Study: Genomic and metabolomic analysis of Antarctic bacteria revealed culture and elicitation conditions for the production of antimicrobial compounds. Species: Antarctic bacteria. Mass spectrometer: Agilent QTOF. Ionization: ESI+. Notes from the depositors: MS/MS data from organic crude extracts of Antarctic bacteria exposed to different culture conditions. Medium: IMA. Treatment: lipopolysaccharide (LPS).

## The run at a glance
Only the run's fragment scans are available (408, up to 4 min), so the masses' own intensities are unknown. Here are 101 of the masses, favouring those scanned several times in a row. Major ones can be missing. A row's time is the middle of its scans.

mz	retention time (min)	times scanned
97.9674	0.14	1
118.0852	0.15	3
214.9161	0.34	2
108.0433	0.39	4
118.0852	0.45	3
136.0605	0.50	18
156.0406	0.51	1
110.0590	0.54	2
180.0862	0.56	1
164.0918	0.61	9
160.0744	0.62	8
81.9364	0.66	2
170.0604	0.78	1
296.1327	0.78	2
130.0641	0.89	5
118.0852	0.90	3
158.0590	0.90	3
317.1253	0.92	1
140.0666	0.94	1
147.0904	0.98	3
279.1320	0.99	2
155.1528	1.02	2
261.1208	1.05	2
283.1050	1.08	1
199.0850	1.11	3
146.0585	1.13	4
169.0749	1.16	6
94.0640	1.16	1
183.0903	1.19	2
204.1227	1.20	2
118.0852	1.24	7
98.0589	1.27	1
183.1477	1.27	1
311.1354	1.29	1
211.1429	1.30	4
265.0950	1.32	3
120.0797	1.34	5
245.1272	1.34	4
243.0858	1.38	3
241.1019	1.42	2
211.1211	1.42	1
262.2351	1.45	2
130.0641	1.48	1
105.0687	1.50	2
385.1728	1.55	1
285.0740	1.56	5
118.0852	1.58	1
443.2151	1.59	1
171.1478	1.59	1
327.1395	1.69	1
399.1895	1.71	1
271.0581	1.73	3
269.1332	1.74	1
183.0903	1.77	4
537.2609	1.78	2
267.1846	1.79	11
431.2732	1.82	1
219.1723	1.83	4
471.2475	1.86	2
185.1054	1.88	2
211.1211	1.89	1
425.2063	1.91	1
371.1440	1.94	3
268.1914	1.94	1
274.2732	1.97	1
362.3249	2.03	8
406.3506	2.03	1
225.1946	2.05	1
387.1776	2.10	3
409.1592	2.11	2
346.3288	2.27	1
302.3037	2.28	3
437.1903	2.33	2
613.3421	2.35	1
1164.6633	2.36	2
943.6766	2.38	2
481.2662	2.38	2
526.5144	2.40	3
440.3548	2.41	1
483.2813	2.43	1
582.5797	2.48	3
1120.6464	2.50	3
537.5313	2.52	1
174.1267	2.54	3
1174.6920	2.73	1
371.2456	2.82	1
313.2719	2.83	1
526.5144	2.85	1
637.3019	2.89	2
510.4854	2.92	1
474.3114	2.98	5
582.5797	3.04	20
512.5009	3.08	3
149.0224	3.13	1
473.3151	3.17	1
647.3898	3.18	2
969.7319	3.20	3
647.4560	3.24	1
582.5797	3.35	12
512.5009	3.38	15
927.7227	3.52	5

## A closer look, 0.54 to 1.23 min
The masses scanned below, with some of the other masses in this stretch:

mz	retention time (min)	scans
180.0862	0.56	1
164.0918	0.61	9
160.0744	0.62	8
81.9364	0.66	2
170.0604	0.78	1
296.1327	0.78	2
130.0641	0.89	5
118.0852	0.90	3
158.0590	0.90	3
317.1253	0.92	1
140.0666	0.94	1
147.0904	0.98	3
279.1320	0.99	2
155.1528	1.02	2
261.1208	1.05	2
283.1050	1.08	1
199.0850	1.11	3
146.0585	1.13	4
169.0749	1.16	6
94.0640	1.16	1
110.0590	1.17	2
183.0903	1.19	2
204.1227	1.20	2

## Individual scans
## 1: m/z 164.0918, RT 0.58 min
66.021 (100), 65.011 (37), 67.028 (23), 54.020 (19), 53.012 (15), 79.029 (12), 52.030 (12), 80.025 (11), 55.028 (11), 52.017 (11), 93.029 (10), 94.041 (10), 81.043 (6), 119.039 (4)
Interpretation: [M+H]+ of C7H9N5, probably 6-dimethylaminopurine, CN(C)c1ncnc2nc[nH]c12. Confidence 0.87.
Candidates for C7H9N5 [M+H]+, with the chance of each:
6-dimethylaminopurine, CN(C)c1ncnc2nc[nH]c12, p=0.87
none of these, p=0.13
Annotated peaks:
94.041 C4H4N3+
81.043 C4H5N2+
80.025 C3H2N3+
79.029 C4H3N2+
67.028 C3H3N2+
55.028 C2H3N2+
53.012 C2HN2+
52.017 C3H2N+

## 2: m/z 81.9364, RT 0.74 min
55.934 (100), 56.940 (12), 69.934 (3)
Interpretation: Reads as inorganic or metal-containing ion. Confidence 0.80.

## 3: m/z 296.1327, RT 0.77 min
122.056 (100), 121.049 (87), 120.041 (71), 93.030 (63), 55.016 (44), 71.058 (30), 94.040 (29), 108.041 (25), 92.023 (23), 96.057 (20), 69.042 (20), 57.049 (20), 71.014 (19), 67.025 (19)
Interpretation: [M+H]+ of C12H17N5O4, probably N6,N6-Dimethyladenosine, CN(C)c1ncnc2c1ncn2C1OC(CO)C(O)C1O. Confidence 0.73.
Candidates for C12H17N5O4 [M+H]+, with the chance of each:
N6,N6-Dimethyladenosine, CN(C)c1ncnc2c1ncn2C1OC(CO)C(O)C1O, p=0.73
none of these, p=0.27
Annotated peaks:
94.040 C4H4N3+
92.023 C4H2N3+
71.014 C3H3O2+

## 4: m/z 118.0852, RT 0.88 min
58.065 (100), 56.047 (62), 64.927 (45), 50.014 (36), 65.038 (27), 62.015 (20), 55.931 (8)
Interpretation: Ion formula probably C5H12NO2+. Confidence 0.60.
Annotated peaks:
65.038 C5H5+
58.065 C3H8N+

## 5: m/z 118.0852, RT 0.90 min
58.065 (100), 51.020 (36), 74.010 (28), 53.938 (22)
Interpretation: Ion formula probably C5H12NO2+. Confidence 0.90.
Annotated peaks:
58.065 C3H8N+

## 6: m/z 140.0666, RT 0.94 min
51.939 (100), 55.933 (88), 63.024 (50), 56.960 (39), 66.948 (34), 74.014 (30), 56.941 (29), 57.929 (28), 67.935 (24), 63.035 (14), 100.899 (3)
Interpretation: Ion formula probably C5H11NNaO2+. Another ion of the same compound would help confirm this. Much of the strong signal is not assigned to this ion.

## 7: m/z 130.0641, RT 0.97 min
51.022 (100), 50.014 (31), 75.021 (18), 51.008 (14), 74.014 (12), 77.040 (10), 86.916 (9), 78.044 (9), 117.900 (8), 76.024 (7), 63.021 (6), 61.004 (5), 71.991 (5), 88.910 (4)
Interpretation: Composition C9H8N+; not identified further. This scan alone may not settle the call. Confidence 0.98.
Annotated peaks:
51.022 C4H3+

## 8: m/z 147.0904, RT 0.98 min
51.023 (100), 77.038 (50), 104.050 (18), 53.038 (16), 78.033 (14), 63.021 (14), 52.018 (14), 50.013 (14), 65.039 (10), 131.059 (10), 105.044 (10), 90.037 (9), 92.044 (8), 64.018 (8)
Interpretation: [M+H]+ of C9H10N2; best candidate, uncertain: Dimethylbenzimidazole, Cc1cc2nc[nH]c2cc1C. Confidence 0.70.
Candidates for C9H10N2 [M+H]+, with the chance of each:
Dimethylbenzimidazole, Cc1cc2nc[nH]c2cc1C, p=0.70
none of these, p=0.30
Annotated peaks:
131.059 C8H7N2+
105.044 C6H5N2+
104.050 C7H6N+
78.033 C5H4N+
77.038 C6H5+
65.039 C5H5+
64.018 C4H2N+
63.021 C5H3+
53.038 C4H5+
52.018 C3H2N+
51.023 C4H3+

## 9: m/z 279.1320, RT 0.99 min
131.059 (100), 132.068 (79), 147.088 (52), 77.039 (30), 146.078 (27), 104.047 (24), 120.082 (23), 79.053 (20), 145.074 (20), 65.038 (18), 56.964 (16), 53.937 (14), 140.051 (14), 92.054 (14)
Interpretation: [M+H]+ of C14H18N2O4, probably alpha-ribazole, Cc1cc2ncn(C3OC(CO)C(O)C3O)c2cc1C. Confidence 0.73.
Candidates for C14H18N2O4 [M+H]+, with the chance of each:
alpha-ribazole, Cc1cc2ncn(C3OC(CO)C(O)C3O)c2cc1C, p=0.73
2-(5,6-dimethylbenzimidazol-1-yl)oxane-3,4,5-triol, Cc1cc2ncn(C3OCC(O)C(O)C3O)c2cc1C, p=0.04
none of these, p=0.23
Annotated peaks:
145.074 C9H9N2+ (piece *n1cnc2cc(C)c(C)cc21)
140.051 C10H6N+
131.059 C8H7N2+
120.082 C8H10N+
79.053 C6H7+
77.039 C6H5+ phenyl
65.038 C5H5+

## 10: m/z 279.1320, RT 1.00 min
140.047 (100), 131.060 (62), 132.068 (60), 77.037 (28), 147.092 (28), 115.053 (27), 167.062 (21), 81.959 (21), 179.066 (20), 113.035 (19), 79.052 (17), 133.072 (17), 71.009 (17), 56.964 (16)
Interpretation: Ion formula probably C14H19N2O4+. Confidence 0.56.
Candidates for C14H18N2O4 [M+H]+, with the chance of each:
alpha-ribazole, Cc1cc2ncn(C3OC(CO)C(O)C3O)c2cc1C, p=0.47
none of these, p=0.53
Annotated peaks:
167.062 C11H7N2+
147.092 C9H11N2+
140.047 C10H6N+
131.060 C8H7N2+
115.053 C9H7+
113.035 C4H5N2O2+
77.037 C6H5+

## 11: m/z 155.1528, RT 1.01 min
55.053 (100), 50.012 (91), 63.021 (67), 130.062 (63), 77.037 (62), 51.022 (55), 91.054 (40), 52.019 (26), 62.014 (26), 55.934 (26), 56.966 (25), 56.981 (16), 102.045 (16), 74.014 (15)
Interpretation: Composition C9H19N2+; not identified further. This scan alone may not settle the call. Much of the strong signal is not assigned to this ion.

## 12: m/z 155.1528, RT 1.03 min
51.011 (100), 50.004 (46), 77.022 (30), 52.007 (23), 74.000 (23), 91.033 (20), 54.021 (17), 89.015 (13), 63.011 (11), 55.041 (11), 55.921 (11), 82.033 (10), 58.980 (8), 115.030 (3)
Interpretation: Ion formula probably C9H19N2+. This scan alone may not settle the call. Much of the strong signal is not assigned to this ion.

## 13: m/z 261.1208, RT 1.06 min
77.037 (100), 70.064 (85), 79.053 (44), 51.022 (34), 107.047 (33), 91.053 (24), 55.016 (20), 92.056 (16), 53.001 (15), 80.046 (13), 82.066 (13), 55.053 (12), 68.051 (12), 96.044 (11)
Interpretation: [M+H]+ of C14H16N2O3; probably cyclo(tyrosyl-prolyl), O=C1NC(Cc2ccc(O)cc2)C(=O)N2CCCC12 or a near isomer. Confidence 0.89.
Annotated peaks:
107.047 C7H7O+
96.044 C5H6NO+
91.053 C7H7+
82.066 C5H8N+
79.053 C6H7+
77.037 C6H5+
70.064 C4H8N+
55.053 C4H7+
53.001 C3HO+
51.022 C4H3+

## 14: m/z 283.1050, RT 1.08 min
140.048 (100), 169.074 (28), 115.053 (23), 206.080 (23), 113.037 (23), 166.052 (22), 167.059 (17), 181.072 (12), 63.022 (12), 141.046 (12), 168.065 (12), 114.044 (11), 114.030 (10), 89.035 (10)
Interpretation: Likely formula C16H14N2O3 ([M+H]+, ion C16H15N2O3+). Confidence 0.93. Likely class: Harmala alkaloids.
Candidates for C16H14N2O3 [M+H]+, with the chance of each:
COC(=O)CCC(=O)c1nccc2c1[nH]c1ccccc12 (in silico), p=0.06
O=C(O)CCCC(=O)c1nccc2c1[nH]c1ccccc12 (in silico), p=0.04
none of these, p=0.90
Annotated peaks:
206.080 C11H12NO3+
169.074 C11H9N2+
168.065 C8H10NO3+
167.059 C11H7N2+
140.048 C10H6N+
115.053 C9H7+
113.037 C9H5+
89.035 C2H5N2O2+
63.022 C5H3+

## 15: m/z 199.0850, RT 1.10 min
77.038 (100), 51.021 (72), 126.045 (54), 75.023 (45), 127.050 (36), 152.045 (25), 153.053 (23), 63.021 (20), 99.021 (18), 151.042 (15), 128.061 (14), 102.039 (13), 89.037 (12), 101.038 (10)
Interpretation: Likely formula C12H10N2O ([M+H]+, ion C12H11N2O+). Confidence 0.97.
Annotated peaks:
101.038 C8H5+
89.037 C7H5+
77.038 C6H5+
51.021 C4H3+

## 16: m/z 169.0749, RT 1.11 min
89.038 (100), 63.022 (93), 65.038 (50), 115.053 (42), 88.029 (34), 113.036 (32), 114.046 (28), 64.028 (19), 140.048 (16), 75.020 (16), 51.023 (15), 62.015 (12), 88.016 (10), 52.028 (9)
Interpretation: Composition C11H9N2+; not identified further. Confidence 1.00.
Annotated peaks:
140.048 C10H6N+
115.053 C9H7+
89.038 C7H5+
65.038 C5H5+
63.022 C5H3+
51.023 C4H3+

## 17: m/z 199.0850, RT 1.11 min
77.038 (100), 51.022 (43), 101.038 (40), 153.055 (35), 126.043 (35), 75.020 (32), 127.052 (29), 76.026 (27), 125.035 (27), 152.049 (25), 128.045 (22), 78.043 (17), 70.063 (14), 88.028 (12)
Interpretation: Ion formula probably C12H11N2O+. Another ion of the same compound would help confirm this. Confidence 0.90.
Annotated peaks:
152.049 C11H6N+
101.038 C8H5+
77.038 C6H5+
51.022 C4H3+

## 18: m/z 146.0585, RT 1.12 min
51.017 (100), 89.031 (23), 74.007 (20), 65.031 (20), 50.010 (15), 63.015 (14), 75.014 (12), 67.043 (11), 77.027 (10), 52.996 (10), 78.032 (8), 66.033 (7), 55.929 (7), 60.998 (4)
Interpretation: Composition C9H8NO+; not identified further. Much of the strong signal is not assigned to this ion.

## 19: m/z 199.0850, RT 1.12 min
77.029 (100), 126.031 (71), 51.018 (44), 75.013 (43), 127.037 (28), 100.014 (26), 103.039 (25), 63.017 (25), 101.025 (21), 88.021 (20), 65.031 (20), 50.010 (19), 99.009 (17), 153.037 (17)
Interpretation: Composition C12H11N2O+; not identified further. This scan alone may not settle the call. Much of the strong signal is not assigned to this ion.

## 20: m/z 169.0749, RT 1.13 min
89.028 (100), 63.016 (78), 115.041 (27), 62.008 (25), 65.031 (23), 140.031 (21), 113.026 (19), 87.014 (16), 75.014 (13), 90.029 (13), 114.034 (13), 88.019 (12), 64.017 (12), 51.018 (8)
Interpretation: Composition C11H9N2+; not identified further. This scan alone may not settle the call. Much of the strong signal is not assigned to this ion.

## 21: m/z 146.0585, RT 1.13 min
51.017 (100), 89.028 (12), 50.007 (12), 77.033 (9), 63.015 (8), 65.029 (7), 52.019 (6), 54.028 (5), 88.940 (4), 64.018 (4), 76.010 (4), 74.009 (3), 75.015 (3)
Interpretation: Composition C9H8NO+; not identified further. Much of the strong signal is not assigned to this ion.

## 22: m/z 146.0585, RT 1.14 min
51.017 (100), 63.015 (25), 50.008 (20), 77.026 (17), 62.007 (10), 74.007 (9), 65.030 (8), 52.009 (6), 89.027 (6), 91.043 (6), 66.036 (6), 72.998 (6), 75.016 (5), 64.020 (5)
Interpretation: Composition C9H8NO+; not identified further. Much of the strong signal is not assigned to this ion.

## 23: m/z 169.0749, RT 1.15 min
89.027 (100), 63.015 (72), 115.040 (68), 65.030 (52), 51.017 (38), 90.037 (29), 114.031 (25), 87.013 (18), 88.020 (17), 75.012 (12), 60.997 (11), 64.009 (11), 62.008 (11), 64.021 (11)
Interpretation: Composition C11H9N2+; not identified further. This scan alone may not settle the call. Much of the strong signal is not assigned to this ion.

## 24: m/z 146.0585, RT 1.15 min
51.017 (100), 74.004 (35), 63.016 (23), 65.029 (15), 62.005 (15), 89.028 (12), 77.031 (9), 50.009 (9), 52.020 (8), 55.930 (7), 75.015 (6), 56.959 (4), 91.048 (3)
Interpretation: Composition C9H8NO+; not identified further. Much of the strong signal is not assigned to this ion.

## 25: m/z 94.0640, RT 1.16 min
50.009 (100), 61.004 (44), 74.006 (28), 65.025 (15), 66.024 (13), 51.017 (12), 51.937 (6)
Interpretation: Ion formula probably C6H8N+. This scan alone may not settle the call. Much of the strong signal is not assigned to this ion.

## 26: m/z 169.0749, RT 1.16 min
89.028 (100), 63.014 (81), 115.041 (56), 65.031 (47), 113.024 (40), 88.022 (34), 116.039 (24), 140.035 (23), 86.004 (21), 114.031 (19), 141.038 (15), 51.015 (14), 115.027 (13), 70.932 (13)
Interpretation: Composition C11H9N2+; not identified further. This scan alone may not settle the call. Much of the strong signal is not assigned to this ion.

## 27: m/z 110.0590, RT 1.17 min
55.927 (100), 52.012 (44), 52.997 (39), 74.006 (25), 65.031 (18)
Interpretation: Ion formula probably C6H8NO+. Much of the strong signal is not assigned to this ion.

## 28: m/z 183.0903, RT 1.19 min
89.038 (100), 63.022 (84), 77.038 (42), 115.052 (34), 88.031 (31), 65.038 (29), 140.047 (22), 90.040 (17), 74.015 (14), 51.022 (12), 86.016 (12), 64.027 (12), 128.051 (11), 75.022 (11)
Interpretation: [M+H]+ of C12H10N2; best candidate, uncertain: Harman, Cc1nccc2c1[nH]c1ccccc12. Confidence 0.53.
Candidates for C12H10N2 [M+H]+, with the chance of each:
Harman, Cc1nccc2c1[nH]c1ccccc12, p=0.53
Marinoquinoline A, Cc1nc2ccccc2c2cc[nH]c12, p=0.03
none of these, p=0.44
Annotated peaks:
115.052 C9H7+
89.038 C7H5+
77.038 C6H5+
65.038 C5H5+
63.022 C5H3+
51.022 C4H3+

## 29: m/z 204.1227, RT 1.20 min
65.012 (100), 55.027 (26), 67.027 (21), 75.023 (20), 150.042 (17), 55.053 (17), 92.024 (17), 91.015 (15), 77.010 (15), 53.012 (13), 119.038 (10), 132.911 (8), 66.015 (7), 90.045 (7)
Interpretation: Likely formula C10H13N5 ([M+H]+, ion C10H14N5+). This scan alone may not settle the call. Confidence 0.73.
Candidates for C10H13N5 [M+H]+, with the chance of each:
3-(3-methylbut-2-enyl)-9H-purin-6-imine, CC(C)=CCn1cnc(=N)c2nc[nH]c21, p=0.09
9-(3-methylbut-2-enyl)purin-6-amine, CC(C)=CCn1cnc2c(N)ncnc21, p=0.04
none of these, p=0.87
Annotated peaks:
92.024 C4H2N3+
65.012 C3HN2+
55.053 C4H7+
55.027 C2H3N2+
53.012 C2HN2+

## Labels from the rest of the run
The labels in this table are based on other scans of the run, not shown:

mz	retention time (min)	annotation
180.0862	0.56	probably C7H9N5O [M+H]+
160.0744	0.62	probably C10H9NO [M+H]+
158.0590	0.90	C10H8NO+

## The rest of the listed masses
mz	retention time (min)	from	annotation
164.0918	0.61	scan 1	likely 6-dimethylaminopurine, C7H9N5 [M+H]+
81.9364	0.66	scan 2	probably an inorganic or metal-containing ion
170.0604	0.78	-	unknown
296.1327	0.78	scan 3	likely N6,N6-Dimethyladenosine, C12H17N5O4 [M+H]+
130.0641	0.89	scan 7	probably C9H8N+
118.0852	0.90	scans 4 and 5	tentatively C5H12NO2+
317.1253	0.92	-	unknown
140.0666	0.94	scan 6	tentatively C5H11NNaO2+ (the spectrum may be mixed)
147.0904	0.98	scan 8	tentatively Dimethylbenzimidazole, C9H10N2 [M+H]+
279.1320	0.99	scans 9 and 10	likely alpha-ribazole, C14H18N2O4 [M+H]+
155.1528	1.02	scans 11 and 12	probably C9H19N2+ (the spectrum may be mixed)
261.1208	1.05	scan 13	likely cyclo(tyrosyl-prolyl) or an isomer, C14H16N2O3 [M+H]+
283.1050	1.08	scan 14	probably C16H14N2O3 [M+H]+
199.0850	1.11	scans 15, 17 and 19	probably C12H10N2O [M+H]+
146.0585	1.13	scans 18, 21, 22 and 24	probably C9H8NO+ (the spectrum may be mixed)
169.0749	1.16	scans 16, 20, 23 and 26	C11H9N2+
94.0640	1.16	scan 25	tentatively C6H8N+ (the spectrum may be mixed)
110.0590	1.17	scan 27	tentatively C6H8NO+ (the spectrum may be mixed)
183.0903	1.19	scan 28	tentatively Harman, C12H10N2 [M+H]+
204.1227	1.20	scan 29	probably C10H13N5 [M+H]+